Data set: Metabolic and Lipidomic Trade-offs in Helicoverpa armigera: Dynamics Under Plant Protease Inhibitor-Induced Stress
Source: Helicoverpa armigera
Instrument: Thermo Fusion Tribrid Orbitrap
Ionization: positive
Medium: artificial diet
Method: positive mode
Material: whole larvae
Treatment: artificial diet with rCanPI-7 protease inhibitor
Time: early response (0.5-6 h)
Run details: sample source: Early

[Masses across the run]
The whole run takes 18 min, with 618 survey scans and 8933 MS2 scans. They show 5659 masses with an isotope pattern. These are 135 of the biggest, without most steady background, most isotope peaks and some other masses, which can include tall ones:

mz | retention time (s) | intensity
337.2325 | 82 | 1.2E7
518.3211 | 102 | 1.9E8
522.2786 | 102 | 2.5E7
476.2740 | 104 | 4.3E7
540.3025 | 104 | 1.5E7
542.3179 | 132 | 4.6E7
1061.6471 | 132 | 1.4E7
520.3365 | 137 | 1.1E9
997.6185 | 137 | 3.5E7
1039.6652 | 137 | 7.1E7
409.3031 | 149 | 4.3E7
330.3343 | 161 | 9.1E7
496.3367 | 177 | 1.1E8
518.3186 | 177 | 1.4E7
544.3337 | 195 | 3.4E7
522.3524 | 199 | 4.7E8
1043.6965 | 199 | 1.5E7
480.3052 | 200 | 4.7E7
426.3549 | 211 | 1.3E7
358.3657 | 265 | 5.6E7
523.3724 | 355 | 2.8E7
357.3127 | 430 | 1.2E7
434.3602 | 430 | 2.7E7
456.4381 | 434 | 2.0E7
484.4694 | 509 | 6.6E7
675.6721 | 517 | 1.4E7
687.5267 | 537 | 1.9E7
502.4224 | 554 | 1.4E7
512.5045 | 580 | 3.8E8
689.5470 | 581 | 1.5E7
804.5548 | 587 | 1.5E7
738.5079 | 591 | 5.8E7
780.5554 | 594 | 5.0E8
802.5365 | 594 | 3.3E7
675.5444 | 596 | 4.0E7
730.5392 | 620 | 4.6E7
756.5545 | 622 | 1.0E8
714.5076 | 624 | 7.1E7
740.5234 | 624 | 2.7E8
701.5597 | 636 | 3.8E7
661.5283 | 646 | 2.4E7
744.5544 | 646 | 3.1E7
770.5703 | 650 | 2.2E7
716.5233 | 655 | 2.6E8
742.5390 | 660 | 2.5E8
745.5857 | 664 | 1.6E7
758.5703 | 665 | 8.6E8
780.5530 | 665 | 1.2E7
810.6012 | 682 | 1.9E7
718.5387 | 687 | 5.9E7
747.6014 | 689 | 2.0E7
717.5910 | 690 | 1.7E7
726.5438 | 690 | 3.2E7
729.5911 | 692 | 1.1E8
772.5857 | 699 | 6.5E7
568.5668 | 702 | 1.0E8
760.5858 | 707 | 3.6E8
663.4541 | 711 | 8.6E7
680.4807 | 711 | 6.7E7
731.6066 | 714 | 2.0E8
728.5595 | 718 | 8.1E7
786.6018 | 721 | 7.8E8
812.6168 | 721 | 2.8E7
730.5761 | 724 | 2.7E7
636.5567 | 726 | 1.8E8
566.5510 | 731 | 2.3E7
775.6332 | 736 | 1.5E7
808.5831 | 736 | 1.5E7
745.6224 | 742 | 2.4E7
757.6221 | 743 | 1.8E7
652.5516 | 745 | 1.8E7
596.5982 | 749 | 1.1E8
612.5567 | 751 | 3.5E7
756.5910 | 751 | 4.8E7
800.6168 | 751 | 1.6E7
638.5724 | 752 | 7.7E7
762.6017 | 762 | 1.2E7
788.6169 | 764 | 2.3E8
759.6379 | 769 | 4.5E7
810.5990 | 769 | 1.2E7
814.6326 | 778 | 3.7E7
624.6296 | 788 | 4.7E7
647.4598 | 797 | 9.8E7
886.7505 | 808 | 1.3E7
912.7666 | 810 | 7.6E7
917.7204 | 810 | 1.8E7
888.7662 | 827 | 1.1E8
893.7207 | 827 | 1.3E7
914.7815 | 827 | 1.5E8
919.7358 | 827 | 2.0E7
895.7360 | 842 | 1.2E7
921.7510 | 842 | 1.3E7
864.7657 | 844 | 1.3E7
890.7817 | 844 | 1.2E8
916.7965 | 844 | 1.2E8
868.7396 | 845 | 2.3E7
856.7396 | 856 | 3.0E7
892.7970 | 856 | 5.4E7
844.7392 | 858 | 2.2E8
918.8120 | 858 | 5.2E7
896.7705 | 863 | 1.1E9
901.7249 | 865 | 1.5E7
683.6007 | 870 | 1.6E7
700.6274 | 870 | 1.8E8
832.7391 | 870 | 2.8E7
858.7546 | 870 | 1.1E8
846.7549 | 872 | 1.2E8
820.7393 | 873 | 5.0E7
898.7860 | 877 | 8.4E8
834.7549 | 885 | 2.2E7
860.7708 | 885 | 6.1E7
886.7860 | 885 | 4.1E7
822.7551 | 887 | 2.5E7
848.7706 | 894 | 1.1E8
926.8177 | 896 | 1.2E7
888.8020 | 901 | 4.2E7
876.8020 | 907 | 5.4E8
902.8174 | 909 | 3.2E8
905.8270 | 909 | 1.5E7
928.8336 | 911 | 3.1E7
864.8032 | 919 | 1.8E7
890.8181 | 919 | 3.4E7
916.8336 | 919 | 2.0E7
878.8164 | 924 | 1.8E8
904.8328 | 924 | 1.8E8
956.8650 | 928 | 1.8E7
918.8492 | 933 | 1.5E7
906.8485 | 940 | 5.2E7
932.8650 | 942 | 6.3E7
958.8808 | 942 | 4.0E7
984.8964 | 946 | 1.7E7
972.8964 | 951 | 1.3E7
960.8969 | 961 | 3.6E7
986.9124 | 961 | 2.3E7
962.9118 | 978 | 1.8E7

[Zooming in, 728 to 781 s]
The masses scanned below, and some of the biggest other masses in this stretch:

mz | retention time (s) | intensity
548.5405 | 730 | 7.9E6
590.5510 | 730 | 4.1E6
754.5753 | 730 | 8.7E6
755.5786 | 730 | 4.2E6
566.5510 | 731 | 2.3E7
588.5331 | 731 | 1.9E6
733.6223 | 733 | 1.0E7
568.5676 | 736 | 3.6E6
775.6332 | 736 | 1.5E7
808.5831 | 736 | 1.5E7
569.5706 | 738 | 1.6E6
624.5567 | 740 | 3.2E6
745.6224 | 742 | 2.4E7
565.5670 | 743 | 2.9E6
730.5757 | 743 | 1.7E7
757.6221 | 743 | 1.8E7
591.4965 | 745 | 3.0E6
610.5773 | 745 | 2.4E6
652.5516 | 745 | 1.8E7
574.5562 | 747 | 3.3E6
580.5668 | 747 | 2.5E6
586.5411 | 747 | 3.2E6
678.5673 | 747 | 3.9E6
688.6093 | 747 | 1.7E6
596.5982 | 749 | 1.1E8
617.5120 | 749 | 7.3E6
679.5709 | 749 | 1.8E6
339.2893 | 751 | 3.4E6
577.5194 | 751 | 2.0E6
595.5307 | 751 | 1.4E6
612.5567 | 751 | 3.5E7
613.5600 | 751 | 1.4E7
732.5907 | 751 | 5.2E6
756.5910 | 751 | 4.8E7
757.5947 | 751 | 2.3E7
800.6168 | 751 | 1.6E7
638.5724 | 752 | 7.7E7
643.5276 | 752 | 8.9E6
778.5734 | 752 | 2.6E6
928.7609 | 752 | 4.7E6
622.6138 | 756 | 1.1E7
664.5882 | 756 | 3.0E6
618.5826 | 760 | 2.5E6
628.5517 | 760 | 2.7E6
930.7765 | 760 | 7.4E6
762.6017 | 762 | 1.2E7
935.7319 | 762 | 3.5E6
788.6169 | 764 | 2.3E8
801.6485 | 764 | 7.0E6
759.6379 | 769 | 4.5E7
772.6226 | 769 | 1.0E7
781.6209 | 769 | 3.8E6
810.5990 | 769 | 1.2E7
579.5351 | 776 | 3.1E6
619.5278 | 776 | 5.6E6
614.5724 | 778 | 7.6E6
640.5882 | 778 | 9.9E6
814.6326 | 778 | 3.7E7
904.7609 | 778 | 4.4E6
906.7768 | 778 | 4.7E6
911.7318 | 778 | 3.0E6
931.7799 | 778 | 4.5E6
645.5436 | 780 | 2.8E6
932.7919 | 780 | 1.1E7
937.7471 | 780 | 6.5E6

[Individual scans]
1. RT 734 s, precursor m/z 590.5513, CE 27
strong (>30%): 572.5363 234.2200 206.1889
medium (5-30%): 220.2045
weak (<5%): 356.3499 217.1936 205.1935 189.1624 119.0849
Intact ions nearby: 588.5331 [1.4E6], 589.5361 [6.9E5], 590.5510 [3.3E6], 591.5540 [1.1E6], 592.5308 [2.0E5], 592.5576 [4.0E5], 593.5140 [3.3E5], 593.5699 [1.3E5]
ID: A weak lead: Cer 38:3;O2, C38H71NO3, [M+H]+.
Peak assignments:
206.1889 C14H24N+
220.2045 C15H26N+
234.2200 C16H28N+
572.5363 C38H70NO2+ (H2O lost)

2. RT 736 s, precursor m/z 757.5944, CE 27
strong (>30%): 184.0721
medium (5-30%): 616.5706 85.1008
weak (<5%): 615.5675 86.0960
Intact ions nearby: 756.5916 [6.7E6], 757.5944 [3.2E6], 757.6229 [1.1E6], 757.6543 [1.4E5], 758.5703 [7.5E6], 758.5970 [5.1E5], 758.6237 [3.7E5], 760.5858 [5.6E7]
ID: The ion is C43H83NO7P+. What was isolated is the M+1 isotope of that ion.

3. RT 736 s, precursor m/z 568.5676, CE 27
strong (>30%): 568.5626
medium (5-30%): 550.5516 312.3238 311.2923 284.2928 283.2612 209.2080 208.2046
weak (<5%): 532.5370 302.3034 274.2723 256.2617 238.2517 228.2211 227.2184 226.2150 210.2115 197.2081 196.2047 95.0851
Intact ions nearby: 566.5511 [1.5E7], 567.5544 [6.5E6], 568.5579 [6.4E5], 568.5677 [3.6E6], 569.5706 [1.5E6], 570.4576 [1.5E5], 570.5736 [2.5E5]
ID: Probably Cer 36:0;O2, C36H73NO3, as [M+H]+.
Peak assignments:
196.2047 C13H26N+
208.2046 C14H26N+
226.2150 C14H28NO+
238.2517 C16H32N+
256.2617 C16H34NO+
274.2723 C16H36NO2+
283.2612 C18H35O2+
284.2928 C18H38NO+
311.2923 C20H39O2+
312.3238 C20H42NO+
550.5516 C36H72NO2+ (H2O lost)
568.5626 C36H74NO3+ (precursor)

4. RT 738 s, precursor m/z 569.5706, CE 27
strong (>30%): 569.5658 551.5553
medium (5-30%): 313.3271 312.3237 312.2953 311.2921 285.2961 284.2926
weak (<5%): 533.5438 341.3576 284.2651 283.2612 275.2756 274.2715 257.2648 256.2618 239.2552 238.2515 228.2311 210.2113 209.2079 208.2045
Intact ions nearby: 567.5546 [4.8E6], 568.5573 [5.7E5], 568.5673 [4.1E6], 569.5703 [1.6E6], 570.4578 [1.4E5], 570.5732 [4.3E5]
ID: The ion is C36H74NO3+. What was isolated is the M+1 isotope of that ion.

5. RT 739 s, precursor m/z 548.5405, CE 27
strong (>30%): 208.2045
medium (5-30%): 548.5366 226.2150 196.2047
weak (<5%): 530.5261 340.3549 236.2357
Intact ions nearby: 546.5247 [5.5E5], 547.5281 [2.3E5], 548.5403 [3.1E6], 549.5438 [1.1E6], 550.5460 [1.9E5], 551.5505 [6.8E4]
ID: A weak lead: Cer 36:1;O2, C36H71NO3, [M+H-H2O]+.
Peak assignments:
196.2047 C13H26N+
208.2045 C14H26N+
226.2150 C14H28NO+
548.5366 C36H70NO2+ (precursor)

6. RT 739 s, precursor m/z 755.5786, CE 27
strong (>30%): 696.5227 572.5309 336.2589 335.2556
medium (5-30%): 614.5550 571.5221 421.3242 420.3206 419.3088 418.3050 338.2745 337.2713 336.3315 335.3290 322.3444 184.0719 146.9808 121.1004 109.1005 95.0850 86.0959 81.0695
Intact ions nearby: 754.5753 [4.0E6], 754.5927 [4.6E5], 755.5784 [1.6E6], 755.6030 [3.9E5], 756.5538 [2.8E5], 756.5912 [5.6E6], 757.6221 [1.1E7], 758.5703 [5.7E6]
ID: The ion is C43H81NO7P+. What was isolated is the M+1 isotope of that ion.

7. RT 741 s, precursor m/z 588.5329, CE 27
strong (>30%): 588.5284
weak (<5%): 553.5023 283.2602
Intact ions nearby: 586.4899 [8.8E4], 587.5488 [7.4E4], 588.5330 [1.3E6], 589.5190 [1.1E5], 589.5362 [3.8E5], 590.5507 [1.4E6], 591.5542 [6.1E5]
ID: A weak lead: Cer 36:1;O2, C36H71NO3, [M+Na]+. This ion alone may not settle the call.
Peak assignments:
283.2602 C18H35O2+
588.5284 C36H71NNaO3+ (precursor)

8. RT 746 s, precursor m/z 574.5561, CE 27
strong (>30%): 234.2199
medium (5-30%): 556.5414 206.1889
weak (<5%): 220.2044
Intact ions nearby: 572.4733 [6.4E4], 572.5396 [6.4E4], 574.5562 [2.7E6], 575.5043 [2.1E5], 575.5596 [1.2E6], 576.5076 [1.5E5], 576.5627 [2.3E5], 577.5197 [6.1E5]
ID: The ion is C38H72NO2+.
Peak assignments:
206.1889 C14H24N+
234.2199 C16H28N+
556.5414 C38H70NO+ (H2O lost)

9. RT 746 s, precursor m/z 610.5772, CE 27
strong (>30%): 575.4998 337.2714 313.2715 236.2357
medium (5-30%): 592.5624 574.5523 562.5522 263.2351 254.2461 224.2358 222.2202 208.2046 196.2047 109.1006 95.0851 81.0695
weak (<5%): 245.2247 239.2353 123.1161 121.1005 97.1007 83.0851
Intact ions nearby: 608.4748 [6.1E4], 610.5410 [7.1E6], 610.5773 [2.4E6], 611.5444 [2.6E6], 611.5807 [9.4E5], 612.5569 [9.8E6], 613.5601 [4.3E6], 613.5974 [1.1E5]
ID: The ion is C38H76NO4+.
Peak assignments:
81.0695 C6H9+
95.0851 C7H11+
109.1006 C8H13+
123.1161 C9H15+
196.2047 C13H26N+
208.2046 C14H26N+
222.2202 C15H28N+
224.2358 C15H30N+
236.2357 C16H30N+
245.2247 C18H29+
254.2461 C16H32NO+
263.2351 C18H31O+
313.2715 C19H37O3+
562.5522 C37H72NO2+ (CH4O2 lost)
574.5523 C38H72NO2+ (2 H2O lost)
592.5624 C38H74NO3+ (H2O lost)

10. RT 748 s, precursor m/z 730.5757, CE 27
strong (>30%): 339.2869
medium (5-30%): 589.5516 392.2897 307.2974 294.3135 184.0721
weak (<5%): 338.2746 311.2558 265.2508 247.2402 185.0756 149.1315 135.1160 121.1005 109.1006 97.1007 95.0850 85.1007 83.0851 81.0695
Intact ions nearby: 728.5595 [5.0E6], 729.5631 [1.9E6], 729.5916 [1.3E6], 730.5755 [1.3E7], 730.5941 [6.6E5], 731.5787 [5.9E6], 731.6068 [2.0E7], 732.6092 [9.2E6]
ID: The ion is C41H81NO7P+. Class: Glycerophospholipids.
Peak assignments:
85.1007 C6H13+
95.0850 C7H11+
121.1005 C9H13+
135.1160 C10H15+
184.0721 C5H15NO4P+
294.3135 C20H40N+
307.2974 C21H39O+
311.2558 C19H35O3+
339.2869 C21H39O3+
589.5516 C39H73O3+ (C2H8NO4P lost)

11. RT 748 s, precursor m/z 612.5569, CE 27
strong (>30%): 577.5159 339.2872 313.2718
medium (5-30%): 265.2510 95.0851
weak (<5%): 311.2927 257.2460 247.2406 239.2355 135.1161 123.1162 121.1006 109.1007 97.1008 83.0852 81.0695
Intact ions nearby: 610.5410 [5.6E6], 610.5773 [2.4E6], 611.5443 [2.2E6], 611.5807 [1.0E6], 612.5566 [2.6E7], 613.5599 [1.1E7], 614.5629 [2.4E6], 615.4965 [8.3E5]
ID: Fragments are those of a diacylglycerol. Mass fits DG 16:0_18:1, C37H70O5, as [M+NH4]+.
Peak assignments:
95.0851 C7H11+
109.1007 C8H13+
239.2355 C16H31O+
265.2510 C18H33O+
313.2718 C19H37O3+
339.2872 C21H39O3+
577.5159 C37H69O4+ (H2O + NH3 lost)

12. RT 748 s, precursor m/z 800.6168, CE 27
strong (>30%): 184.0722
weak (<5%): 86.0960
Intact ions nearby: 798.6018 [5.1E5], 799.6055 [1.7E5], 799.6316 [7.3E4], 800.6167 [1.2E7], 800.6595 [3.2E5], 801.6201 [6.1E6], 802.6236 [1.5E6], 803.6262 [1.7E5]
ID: Ion C45H87NO8P+, likely [M+H]+ of C45H86NO8P; structure open.
Peak assignments:
184.0722 C5H15NO4P+

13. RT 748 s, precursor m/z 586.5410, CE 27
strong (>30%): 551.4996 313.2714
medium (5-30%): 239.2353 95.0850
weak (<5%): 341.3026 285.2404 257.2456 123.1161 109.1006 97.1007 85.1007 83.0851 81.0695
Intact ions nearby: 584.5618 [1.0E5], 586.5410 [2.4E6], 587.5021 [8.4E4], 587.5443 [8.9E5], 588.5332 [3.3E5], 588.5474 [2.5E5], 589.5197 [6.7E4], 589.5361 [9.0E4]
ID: Fragments are those of a diacylglycerol. Mass fits DG 16:0_16:0, C35H68O5, as [M+NH4]+.
Peak assignments:
95.0850 C7H11+
239.2353 C16H31O+
313.2714 C19H37O3+
551.4996 C35H67O4+ (H2O + NH3 lost)

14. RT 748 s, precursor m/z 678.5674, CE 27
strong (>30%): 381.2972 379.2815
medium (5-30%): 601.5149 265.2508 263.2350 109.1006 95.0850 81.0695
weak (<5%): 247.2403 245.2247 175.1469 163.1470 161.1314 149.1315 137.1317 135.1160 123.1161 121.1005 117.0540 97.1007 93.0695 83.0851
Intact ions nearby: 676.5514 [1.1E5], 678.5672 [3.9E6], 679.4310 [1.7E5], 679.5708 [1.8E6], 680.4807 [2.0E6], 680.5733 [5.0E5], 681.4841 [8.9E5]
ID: Ion C41H76NO6+, likely [M+NH4]+ of C41H72O6; structure open.
Peak assignments:
81.0695 C6H9+
95.0850 C7H11+
109.1006 C8H13+
121.1005 C9H13+
123.1161 C9H15+
135.1160 C10H15+
245.2247 C18H29+
263.2350 C18H31O+
265.2508 C18H33O+
379.2815 C23H39O4+
381.2972 C23H41O4+
601.5149 C39H69O4+ (C2H7NO2 lost)

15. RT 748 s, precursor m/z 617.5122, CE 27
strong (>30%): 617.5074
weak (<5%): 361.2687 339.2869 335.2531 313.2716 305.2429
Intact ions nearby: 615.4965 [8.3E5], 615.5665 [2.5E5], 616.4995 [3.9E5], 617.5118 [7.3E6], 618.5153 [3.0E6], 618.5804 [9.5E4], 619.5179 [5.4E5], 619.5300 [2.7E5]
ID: Elutes with scan 11, and together they fit one molecule, C37H70O5, as [M+NH4]+ there and [M+Na]+ here. So this ion is probably C37H70NaO5+.
Peak assignments:
305.2429 C18H34NaO2+
313.2716 C19H37O3+
335.2531 C19H36NaO3+
361.2687 C21H38NaO3+
617.5074 C37H70NaO5+ (precursor)

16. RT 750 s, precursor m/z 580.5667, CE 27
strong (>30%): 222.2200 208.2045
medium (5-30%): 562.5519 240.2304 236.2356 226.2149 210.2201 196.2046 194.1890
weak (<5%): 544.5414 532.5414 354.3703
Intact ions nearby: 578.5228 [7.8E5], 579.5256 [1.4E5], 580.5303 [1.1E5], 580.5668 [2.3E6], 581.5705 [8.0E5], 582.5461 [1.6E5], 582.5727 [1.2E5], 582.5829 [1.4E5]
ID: The ion is C37H74NO3+.
Peak assignments:
194.1890 C13H24N+
196.2046 C13H26N+
208.2045 C14H26N+
210.2201 C14H28N+
222.2200 C15H28N+
226.2149 C14H28NO+
236.2356 C16H30N+
240.2304 C15H30NO+
544.5414 C37H70NO+ (2 H2O lost)
562.5519 C37H72NO2+ (H2O lost)

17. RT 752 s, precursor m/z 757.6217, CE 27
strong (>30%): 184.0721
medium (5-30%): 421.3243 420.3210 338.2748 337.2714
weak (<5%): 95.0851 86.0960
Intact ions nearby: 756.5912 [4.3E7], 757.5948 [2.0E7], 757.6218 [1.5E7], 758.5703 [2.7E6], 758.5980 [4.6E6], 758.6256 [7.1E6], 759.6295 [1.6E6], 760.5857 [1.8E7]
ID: Ion C43H86N2O6P+, likely [M+H]+ of C43H85N2O6P; structure open. Class: Sphingolipids.
Peak assignments:
184.0721 C5H15NO4P+
337.2714 C21H37O3+
420.3210 C22H47NO4P+

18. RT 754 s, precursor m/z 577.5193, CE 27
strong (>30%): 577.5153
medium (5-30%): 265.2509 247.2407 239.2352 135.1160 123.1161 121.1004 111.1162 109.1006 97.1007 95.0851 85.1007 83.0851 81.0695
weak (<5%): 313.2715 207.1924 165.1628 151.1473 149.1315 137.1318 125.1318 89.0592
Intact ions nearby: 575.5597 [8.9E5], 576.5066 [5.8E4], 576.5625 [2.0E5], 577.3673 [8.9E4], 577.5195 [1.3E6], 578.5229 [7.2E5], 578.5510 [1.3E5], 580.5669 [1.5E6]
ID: Appears at about the same time as scan 11, and together they fit one molecule, C37H70O5, as [M+NH4]+ there and [M+H-H2O]+ here. The ion is then C37H69O4+.
Peak assignments:
81.0695 C6H9+
83.0851 C6H11+
85.1007 C6H13+
95.0851 C7H11+
97.1007 C7H13+
109.1006 C8H13+
111.1162 C8H15+
121.1004 C9H13+
123.1161 C9H15+
125.1318 C9H17+
135.1160 C10H15+
137.1318 C10H17+
149.1315 C11H17+
151.1473 C11H19+
165.1628 C12H21+
239.2352 C16H31O+
247.2407 C18H31+
265.2509 C18H33O+
313.2715 C19H37O3+
577.5153 C37H69O4+ (precursor)

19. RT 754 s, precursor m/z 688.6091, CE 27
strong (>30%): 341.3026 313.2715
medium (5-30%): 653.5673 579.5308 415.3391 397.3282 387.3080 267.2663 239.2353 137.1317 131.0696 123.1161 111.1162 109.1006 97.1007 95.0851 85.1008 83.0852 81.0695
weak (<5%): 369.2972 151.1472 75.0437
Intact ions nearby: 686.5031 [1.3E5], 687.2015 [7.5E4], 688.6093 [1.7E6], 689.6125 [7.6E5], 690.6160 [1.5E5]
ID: Ion C40H82NO7+, likely [M+NH4]+ of C40H78O7; structure open.
Peak assignments:
81.0695 C6H9+
83.0852 C6H11+
85.1008 C6H13+
95.0851 C7H11+
97.1007 C7H13+
109.1006 C8H13+
111.1162 C8H15+
123.1161 C9H15+
131.0696 C6H11O3+
137.1317 C10H17+
239.2353 C16H31O+
267.2663 C18H35O+
313.2715 C19H37O3+
341.3026 C21H41O3+
387.3080 C22H43O5+
415.3391 C24H47O5+
579.5308 C37H71O4+
653.5673 C40H77O6+ (H2O + NH3 lost)
Ranked candidates for C40H78O7 [M+NH4]+:
CCCCCCCCCCCCCCCCCC(=O)OCC(O)COCC(O)COC(=O)CCCCCCCCCCCCCCC (in silico) 0.06
CCCCCCCCCCCCCCCCCC(=O)OCC(COC(=O)CCCCCCCCCCCCCCC)OCC(O)CO 0.06
CCCCCCCCCCCCCCCCCC(=O)OCC(CO)OC(CO)COC(=O)CCCCCCCCCCCCCCC 0.05
CCCCCCCCCCCCCCCCCC(=O)OCC(COCC(O)CO)OC(=O)CCCCCCCCCCCCCCC (in silico) 0.03
none of these 0.80

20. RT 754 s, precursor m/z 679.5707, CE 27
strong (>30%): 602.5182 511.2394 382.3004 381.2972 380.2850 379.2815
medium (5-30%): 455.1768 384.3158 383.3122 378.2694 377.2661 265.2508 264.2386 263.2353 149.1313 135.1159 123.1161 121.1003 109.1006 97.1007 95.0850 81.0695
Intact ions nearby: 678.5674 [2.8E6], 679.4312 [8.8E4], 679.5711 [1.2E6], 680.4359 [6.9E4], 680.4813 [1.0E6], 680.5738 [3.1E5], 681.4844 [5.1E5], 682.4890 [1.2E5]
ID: The ion is C41H76NO6+. What was isolated is the M+1 isotope of that ion.

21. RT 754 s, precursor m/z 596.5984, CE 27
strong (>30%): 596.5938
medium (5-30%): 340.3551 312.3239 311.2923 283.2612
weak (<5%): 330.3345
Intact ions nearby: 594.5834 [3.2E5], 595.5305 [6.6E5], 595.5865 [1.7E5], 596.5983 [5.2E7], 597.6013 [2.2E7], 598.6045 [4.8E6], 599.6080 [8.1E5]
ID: The ion is C38H78NO3+. Class: Fatty Acyls.
Peak assignments:
283.2612 C18H35O2+
311.2923 C20H39O2+
312.3239 C20H42NO+
340.3551 C22H46NO+
596.5938 C38H78NO3+ (precursor)

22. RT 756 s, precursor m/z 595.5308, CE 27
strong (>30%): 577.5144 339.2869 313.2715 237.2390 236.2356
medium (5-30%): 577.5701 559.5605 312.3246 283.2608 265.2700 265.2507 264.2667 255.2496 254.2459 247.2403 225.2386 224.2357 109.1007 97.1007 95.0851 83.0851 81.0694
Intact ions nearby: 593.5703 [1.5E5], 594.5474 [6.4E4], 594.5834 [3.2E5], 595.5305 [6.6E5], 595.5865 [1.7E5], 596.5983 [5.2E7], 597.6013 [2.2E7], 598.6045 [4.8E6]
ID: The ion is C37H71O5+. Some main peaks are unassigned, so the spectrum may be mixed.

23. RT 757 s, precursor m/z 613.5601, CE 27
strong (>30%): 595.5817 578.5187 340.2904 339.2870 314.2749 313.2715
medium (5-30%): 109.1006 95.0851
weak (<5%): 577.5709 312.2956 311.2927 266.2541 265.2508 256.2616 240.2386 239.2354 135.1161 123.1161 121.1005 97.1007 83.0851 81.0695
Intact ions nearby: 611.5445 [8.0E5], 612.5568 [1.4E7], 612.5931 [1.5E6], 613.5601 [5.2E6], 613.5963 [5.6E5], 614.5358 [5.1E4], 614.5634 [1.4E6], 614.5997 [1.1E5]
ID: Best ion formula, uncertain: C37H74NO5+.

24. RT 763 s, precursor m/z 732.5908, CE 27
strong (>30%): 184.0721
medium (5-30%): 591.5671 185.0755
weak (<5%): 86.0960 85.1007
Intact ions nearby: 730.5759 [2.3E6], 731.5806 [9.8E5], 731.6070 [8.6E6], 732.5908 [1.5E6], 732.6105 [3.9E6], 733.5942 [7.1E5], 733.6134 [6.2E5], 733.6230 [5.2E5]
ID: The ion is C41H83NO7P+.
Peak assignments:
184.0721 C5H15NO4P+
591.5671 C39H75O3+ (C2H8NO4P lost)

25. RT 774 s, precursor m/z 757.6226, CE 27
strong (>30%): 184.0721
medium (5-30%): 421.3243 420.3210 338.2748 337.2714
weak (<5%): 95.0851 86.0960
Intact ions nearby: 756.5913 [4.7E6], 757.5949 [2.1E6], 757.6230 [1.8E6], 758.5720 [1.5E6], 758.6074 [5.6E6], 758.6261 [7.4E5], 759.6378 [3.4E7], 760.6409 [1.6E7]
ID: Ion C43H86N2O6P+, likely [M+H]+ of C43H85N2O6P; structure open.
Peak assignments:
184.0721 C5H15NO4P+
337.2714 C21H37O3+
420.3210 C22H47NO4P+

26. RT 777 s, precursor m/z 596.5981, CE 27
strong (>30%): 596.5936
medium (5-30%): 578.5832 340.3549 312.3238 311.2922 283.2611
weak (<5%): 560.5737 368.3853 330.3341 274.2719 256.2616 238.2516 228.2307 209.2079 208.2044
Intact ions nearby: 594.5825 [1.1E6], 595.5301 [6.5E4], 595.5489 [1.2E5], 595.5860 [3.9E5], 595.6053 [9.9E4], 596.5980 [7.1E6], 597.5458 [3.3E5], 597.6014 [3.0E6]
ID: The ion is C38H78NO3+.
Peak assignments:
228.2307 C14H30NO+
238.2516 C16H32N+
256.2616 C16H34NO+
274.2719 C16H36NO2+
283.2611 C18H35O2+
311.2922 C20H39O2+
312.3238 C20H42NO+
330.3341 C20H44NO2+
340.3549 C22H46NO+
578.5832 C38H76NO2+ (H2O lost)
596.5936 C38H78NO3+ (precursor)

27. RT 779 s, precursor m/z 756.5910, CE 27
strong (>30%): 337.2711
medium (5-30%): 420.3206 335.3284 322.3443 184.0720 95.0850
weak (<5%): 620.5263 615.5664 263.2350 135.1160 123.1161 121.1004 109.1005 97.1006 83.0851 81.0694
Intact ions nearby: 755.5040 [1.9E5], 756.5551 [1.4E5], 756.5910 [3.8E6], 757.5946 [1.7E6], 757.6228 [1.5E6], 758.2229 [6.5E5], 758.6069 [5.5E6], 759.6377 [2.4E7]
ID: The ion is C43H83NO7P+. Class: Glycerophospholipids.
Peak assignments:
81.0694 C6H9+
95.0850 C7H11+
184.0720 C5H15NO4P+
322.3443 C22H44N+
335.3284 C23H43O+
337.2711 C21H37O3+
420.3206 C22H47NO4P+
615.5664 C41H75O3+ (C2H8NO4P lost)

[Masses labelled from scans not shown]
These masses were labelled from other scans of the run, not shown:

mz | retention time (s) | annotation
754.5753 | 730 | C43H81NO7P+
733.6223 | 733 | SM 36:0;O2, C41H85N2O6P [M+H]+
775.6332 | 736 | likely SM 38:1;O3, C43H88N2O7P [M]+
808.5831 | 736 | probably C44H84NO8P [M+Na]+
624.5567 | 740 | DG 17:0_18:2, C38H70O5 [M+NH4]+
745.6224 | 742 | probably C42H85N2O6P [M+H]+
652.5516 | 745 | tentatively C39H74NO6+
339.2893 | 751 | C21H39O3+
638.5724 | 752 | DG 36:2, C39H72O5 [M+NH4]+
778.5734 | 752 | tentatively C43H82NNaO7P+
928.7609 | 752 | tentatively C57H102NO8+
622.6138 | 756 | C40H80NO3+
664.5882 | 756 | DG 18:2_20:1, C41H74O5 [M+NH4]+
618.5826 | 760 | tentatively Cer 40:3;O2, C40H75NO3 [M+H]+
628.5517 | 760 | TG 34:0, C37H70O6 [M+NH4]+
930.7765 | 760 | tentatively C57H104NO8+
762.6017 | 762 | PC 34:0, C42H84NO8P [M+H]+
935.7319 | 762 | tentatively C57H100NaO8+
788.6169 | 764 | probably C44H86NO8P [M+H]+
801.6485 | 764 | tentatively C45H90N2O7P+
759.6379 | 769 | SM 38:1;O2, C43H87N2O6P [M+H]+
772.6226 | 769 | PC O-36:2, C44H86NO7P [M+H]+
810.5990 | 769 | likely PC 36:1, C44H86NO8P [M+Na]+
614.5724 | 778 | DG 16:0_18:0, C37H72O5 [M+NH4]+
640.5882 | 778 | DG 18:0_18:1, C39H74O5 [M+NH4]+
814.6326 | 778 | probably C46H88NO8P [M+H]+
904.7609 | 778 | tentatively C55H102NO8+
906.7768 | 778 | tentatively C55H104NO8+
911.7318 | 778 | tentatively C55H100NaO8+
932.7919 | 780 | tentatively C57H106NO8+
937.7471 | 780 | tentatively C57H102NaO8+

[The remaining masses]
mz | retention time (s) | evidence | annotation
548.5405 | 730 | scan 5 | tentatively Cer 36:1;O2, C36H71NO3 [M+H-H2O]+
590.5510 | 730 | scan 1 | tentatively Cer 38:3;O2, C38H71NO3 [M+H]+
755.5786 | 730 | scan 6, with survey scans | probably an isotope peak of 754.5753
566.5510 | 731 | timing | probably [M+H]+ of the molecule that gives 588.5331 (tentatively Cer 36:1;O2)
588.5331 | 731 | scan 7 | tentatively Cer 36:1;O2, C36H71NO3 [M+Na]+
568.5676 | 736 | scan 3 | likely Cer 36:0;O2, C36H73NO3 [M+H]+
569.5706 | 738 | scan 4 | perhaps an isotope peak of C36H74NO3+
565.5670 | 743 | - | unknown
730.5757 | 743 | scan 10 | C41H81NO7P+
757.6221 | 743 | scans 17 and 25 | probably C43H85N2O6P [M+H]+
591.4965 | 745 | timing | probably [M+Na]+ of the molecule that gives 586.5411 (DG 16:0_16:0)
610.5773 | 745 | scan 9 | C38H76NO4+
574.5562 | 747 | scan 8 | C38H72NO2+
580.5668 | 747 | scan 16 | C37H74NO3+
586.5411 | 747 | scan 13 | DG 16:0_16:0, C35H68O5 [M+NH4]+
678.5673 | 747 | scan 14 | probably C41H72O6 [M+NH4]+
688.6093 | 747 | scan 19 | probably C40H78O7 [M+NH4]+
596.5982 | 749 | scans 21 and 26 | C38H78NO3+
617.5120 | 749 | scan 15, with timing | probably [M+Na]+ of the molecule that gives 612.5567 (DG 16:0_18:1)
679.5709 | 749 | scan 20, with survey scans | probably an isotope peak of 678.5673
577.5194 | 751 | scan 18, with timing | probably [M+H-H2O]+ of the molecule that gives 612.5567 (DG 16:0_18:1)
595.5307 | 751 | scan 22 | probably C37H71O5+ (the spectrum may be mixed)
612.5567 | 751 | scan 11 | DG 16:0_18:1, C37H70O5 [M+NH4]+
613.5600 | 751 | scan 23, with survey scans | probably an isotope peak of 612.5567
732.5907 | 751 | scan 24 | C41H83NO7P+
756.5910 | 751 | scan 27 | C43H83NO7P+
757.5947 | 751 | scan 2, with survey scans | probably an isotope peak of 756.5910
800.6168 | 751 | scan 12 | probably C45H86NO8P [M+H]+
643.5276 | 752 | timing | probably [M+Na]+ of the molecule that gives 638.5724 (DG 36:2)
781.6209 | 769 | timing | probably [M+Na]+ of the molecule that gives 759.6379 (SM 38:1;O2)
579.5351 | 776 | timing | probably [M+H-H2O]+ of the molecule that gives 614.5724 (DG 16:0_18:0)
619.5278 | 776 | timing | probably [M+Na]+ of the molecule that gives 614.5724 (DG 16:0_18:0)
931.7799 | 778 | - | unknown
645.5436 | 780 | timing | probably [M+Na]+ of the molecule that gives 640.5882 (DG 18:0_18:1)

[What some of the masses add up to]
- At 731 s, 2 masses probably come from one molecule, tentatively Cer 36:1;O2 (C36H71NO3): 588.5331 [M+Na]+ and 566.5510 [M+H]+.
- At 747 s, 2 masses probably come from one molecule, DG 16:0_16:0 (C35H68O5): 586.5411 [M+NH4]+ and 591.4965 [M+Na]+.
- At 751 s, 3 masses probably come from one molecule, DG 16:0_18:1 (C37H70O5): 612.5567 [M+NH4]+, 617.5120 [M+Na]+ and 577.5194 [M+H-H2O]+.
- At 752 s, 2 masses probably come from one molecule, DG 36:2 (C39H72O5): 638.5724 [M+NH4]+ and 643.5276 [M+Na]+.
- At 769 s, 2 masses probably come from one molecule, SM 38:1;O2 (C43H87N2O6P): 759.6379 [M+H]+ and 781.6209 [M+Na]+.
- At 778 s, 2 masses probably come from one molecule, DG 18:0_18:1 (C39H74O5): 640.5882 [M+NH4]+ and 645.5436 [M+Na]+.
- At 778 s, 3 masses probably come from one molecule, DG 16:0_18:0 (C37H72O5): 614.5724 [M+NH4]+, 619.5278 [M+Na]+ and 579.5351 [M+H-H2O]+.